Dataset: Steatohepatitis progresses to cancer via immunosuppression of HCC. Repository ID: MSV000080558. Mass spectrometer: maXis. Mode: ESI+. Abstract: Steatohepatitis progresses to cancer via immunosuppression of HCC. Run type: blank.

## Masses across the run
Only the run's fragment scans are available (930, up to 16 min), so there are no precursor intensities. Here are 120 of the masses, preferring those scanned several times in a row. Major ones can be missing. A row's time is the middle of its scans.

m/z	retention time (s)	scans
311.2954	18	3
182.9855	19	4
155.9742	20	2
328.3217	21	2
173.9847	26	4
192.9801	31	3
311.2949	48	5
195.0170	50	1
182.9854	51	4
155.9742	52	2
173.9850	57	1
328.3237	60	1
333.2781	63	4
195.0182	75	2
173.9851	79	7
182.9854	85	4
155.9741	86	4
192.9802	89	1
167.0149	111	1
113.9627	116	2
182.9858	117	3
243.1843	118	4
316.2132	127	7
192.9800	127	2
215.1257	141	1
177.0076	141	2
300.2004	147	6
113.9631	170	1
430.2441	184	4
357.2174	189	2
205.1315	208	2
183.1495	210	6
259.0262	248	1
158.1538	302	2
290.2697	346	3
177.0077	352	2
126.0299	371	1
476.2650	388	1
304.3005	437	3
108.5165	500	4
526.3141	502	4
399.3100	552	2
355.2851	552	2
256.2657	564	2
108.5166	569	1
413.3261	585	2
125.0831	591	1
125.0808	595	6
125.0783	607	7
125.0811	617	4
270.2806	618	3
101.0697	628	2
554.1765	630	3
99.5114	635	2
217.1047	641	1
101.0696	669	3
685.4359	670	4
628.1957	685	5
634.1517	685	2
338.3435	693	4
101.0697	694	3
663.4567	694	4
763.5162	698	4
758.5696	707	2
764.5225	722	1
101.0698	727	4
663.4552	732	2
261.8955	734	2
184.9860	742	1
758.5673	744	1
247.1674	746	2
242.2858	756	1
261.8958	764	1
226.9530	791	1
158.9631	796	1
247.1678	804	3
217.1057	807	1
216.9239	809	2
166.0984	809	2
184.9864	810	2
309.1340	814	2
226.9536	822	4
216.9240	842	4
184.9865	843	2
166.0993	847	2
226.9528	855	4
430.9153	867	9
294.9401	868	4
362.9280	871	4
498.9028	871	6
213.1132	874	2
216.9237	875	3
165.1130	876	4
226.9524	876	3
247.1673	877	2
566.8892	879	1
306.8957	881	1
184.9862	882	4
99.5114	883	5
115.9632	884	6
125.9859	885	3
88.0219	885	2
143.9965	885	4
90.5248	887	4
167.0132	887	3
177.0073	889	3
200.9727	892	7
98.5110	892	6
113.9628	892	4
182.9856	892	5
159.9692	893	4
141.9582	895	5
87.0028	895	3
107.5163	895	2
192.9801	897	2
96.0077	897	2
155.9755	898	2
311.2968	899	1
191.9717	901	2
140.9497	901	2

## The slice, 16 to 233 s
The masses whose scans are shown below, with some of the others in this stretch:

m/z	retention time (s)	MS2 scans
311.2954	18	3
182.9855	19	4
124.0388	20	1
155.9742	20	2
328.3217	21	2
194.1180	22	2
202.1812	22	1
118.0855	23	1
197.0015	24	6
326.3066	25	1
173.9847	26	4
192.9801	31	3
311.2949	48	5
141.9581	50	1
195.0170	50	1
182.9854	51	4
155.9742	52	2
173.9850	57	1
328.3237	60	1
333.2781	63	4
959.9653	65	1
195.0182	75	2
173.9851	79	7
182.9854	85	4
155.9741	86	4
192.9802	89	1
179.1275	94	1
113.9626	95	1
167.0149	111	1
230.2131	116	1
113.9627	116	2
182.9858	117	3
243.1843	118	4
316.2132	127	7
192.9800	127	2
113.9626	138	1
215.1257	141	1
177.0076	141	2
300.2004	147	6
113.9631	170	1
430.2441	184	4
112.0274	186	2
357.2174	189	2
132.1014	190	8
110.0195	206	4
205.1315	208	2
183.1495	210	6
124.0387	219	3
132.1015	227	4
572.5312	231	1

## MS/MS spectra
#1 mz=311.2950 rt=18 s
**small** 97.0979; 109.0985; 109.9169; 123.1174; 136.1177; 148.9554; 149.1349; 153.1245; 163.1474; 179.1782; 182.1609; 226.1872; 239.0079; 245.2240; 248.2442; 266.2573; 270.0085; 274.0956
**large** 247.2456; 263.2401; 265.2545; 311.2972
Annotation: The ion is C20H39O2+.

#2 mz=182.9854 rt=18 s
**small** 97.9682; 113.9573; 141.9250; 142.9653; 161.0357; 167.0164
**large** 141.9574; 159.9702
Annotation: Reads as inorganic or metal-containing ion. Estimated probability 0.80.

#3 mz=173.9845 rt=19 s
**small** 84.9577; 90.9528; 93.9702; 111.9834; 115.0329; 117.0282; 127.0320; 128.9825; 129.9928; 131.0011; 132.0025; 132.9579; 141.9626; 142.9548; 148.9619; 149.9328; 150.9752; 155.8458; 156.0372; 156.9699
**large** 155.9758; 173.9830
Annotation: Reads as inorganic or metal-containing ion. A better scan would help confirm this. Estimated probability 0.78.

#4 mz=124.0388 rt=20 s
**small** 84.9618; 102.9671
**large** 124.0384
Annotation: Best ion formula, uncertain: C6H6NO2+.

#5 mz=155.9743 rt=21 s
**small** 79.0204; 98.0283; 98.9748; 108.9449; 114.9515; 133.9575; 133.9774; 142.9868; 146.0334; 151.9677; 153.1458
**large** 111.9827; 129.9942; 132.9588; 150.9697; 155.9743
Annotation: Reads as inorganic or metal-containing ion. Estimated probability 0.80.

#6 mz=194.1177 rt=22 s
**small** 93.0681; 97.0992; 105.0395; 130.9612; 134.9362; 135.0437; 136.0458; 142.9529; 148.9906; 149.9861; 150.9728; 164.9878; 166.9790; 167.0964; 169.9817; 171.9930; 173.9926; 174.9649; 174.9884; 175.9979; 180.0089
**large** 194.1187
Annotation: Best ion formula, uncertain: C11H16NO2+. A better scan would help confirm this.

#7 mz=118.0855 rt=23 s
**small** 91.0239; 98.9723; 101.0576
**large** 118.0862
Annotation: The ion is C5H12NO2+. A better scan would help confirm this.

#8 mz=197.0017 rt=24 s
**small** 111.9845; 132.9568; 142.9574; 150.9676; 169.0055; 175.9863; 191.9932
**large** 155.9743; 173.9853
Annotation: Reads as inorganic or metal-containing ion. Estimated probability 0.80.

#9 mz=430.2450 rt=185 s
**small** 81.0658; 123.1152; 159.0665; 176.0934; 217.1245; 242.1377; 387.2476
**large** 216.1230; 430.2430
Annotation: Likely COC(=O)CCC(=O)OCCN1C(C)(C)CC(OC(=O)CCC(=O)OC)CC1(C)C (C21H35NO8, [M+H]+). Estimated probability 0.74.
Peak formulas, by exact mass:
123.1152 = C9H15+
159.0665 = C7H11O4+ from *CCOC(=O)CCC(=O)OC
176.0934 = C7H14NO4+
216.1230 = C10H18NO4+
242.1377 = C12H20NO4+
430.2430 = precursor
Chance of each structure for C21H35NO8 [M+H]+:
COC(=O)CCC(=O)OCCN1C(C)(C)CC(OC(=O)CCC(=O)OC)CC1(C)C, p=0.74
none of these, p=0.26

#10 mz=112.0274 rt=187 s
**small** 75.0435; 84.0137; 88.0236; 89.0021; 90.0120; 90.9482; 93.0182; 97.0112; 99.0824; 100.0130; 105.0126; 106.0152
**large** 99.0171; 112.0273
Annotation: No confident match or formula.

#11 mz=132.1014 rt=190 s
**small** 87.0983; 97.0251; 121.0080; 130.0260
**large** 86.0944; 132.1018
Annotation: The ion is C6H14NO2+.

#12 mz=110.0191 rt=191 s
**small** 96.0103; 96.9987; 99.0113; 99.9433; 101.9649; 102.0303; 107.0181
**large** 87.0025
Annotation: Reads as inorganic or metal-containing ion. A better scan would help confirm this. Estimated probability 0.80.

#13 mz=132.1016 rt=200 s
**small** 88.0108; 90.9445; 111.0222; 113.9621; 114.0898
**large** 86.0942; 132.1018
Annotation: The ion is C6H14NO2+. A better scan would help confirm this.

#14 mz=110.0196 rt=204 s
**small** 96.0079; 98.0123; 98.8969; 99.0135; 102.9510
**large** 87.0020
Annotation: Reads as inorganic or metal-containing ion. Estimated probability 0.81.

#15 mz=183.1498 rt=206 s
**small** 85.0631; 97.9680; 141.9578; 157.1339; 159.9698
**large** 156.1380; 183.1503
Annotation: Ion C10H19N2O+, likely [M+H]+ of C10H18N2O; structure open. A better scan would help confirm this. Estimated probability 0.86.
Peak formulas, by exact mass:
85.0631 = C5H9O+ loss of C5H10N2
156.1380 = C9H18NO+ loss of HCN
157.1339 = C8H17N2O+ loss of C2H2
183.1503 = precursor

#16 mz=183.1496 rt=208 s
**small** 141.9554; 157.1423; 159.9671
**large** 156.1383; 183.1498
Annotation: Ion C10H19N2O+, likely [M+H]+ of C10H18N2O; structure open. Estimated probability 0.90.
Peak formulas, by exact mass:
156.1383 = C9H18NO+ loss of HCN
183.1498 = precursor

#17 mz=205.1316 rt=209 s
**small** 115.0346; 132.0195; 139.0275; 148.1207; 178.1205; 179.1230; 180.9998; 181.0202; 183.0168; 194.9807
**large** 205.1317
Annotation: Elutes with scan 15, and together they fit one molecule, C10H18N2O, as [M+H]+ there and [M+Na]+ here. The ion is then C10H18N2NaO+.
Peak formulas, by exact mass:
178.1205 = C9H17NNaO+ loss of HCN
205.1317 = precursor

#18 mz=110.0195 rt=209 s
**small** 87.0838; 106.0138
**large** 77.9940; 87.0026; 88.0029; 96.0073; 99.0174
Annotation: Reads as inorganic or metal-containing ion. A better scan would help confirm this. Estimated probability 0.80.

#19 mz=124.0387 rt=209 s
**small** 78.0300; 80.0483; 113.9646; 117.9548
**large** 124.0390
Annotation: Best ion formula, uncertain: C6H6NO2+.

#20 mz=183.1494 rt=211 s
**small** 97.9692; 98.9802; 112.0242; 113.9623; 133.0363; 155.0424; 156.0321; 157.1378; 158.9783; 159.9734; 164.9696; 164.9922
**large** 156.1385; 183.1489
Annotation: Ion C10H19N2O+, likely [M+H]+ of C10H18N2O; structure open. A better scan would help confirm this. Estimated probability 0.86.
Peak formulas, by exact mass:
156.1385 = C9H18NO+ loss of HCN
183.1489 = precursor

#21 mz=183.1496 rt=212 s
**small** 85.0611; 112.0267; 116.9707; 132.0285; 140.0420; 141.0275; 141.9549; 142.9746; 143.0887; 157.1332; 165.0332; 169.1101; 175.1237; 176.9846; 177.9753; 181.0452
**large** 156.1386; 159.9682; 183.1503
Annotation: Best ion formula, uncertain: C10H19N2O+. Estimated probability 0.82.
Peak formulas, by exact mass:
156.1386 = C9H18NO+ loss of HCN
157.1332 = C8H17N2O+ loss of C2H2
183.1503 = precursor

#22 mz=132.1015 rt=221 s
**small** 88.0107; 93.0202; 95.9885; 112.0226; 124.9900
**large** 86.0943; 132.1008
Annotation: Best ion formula, uncertain: C6H14NO2+.

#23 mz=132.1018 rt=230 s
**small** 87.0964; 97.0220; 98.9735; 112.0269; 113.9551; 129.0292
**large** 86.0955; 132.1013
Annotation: Ion C6H14NO2+, likely [M+H]+ of C6H13NO2; structure open. A better scan would help confirm this. Estimated probability 0.83.
Peak formulas, by exact mass:
86.0955 = C5H12N+ loss of CH2O2
132.1013 = precursor
Chance of each structure for C6H13NO2 [M+H]+:
Isoleucine, CCC(C)C(N)C(=O)O, p=0.23
Leucine, CC(C)CC(N)C(=O)O, p=0.04
none of these, p=0.73

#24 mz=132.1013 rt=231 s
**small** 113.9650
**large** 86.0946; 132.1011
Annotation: Ion C6H14NO2+, likely [M+H]+ of C6H13NO2; structure open. Estimated probability 0.90. Class: Carboxylic acids and derivatives.
Peak formulas, by exact mass:
86.0946 = C5H12N+ loss of CH2O2
132.1011 = precursor
Chance of each structure for C6H13NO2 [M+H]+:
Isoleucine, CCC(C)C(N)C(=O)O, p=0.26
Leucine, CC(C)CC(N)C(=O)O, p=0.05
none of these, p=0.69

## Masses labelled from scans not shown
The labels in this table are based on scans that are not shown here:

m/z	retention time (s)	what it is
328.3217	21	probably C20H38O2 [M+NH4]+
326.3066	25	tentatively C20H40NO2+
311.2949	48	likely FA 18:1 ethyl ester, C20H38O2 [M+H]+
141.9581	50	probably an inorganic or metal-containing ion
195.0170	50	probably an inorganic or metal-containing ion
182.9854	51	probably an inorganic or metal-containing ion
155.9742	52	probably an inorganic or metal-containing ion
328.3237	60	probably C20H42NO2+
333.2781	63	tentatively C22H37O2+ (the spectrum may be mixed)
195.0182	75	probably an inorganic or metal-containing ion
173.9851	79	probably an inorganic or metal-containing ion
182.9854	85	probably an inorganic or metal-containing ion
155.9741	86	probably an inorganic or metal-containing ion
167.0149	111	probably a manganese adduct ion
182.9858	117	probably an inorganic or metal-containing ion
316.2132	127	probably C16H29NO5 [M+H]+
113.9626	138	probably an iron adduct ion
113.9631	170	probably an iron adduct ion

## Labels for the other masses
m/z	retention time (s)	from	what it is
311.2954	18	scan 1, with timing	probably [M+H]+ of the molecule that gives 328.3217 (C20H38O2)
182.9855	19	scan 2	probably an inorganic or metal-containing ion
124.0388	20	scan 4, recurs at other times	tentatively C6H6NO2+ (perhaps background, or a peak's tail)
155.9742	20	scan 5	probably an inorganic or metal-containing ion
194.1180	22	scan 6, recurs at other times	tentatively C11H16NO2+ (perhaps background, or a peak's tail)
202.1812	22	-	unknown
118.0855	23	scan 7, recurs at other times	probably C5H12NO2+ (perhaps background, or a peak's tail)
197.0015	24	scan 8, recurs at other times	probably an inorganic or metal-containing ion (perhaps background, or a peak's tail)
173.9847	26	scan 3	probably an inorganic or metal-containing ion
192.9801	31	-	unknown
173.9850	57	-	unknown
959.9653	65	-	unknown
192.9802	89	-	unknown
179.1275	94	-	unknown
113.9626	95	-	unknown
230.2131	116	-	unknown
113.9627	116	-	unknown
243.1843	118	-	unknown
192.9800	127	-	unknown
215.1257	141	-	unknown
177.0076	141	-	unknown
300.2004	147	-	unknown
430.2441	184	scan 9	likely COC(=O)CCC(=O)OCCN1C(C)(C)CC(OC(=O)CCC(=O)OC)CC1(C)C, C21H35NO8 [M+H]+, usually a lab contaminant
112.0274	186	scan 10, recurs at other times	unknown (perhaps background, or a peak's tail)
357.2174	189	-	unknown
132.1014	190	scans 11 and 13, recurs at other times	probably C6H14NO2+ (perhaps background, or a peak's tail)
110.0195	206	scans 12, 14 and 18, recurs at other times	probably an inorganic or metal-containing ion (perhaps background, or a peak's tail)
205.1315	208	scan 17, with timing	probably [M+Na]+ of the molecule that gives 183.1495 (C10H18N2O)
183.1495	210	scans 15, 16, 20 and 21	probably C10H18N2O [M+H]+
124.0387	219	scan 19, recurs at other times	tentatively C6H6NO2+ (perhaps background, or a peak's tail)
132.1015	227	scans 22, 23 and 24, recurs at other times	probably C6H13NO2 [M+H]+ (perhaps background, or a peak's tail)
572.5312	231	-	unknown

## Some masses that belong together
- At 21 s, 2 masses probably come from one molecule, C20H38O2: 328.3217 [M+NH4]+ and 311.2954 [M+H]+.
- At 210 s, 2 masses probably come from one molecule, C10H18N2O: 183.1495 [M+H]+ and 205.1315 [M+Na]+.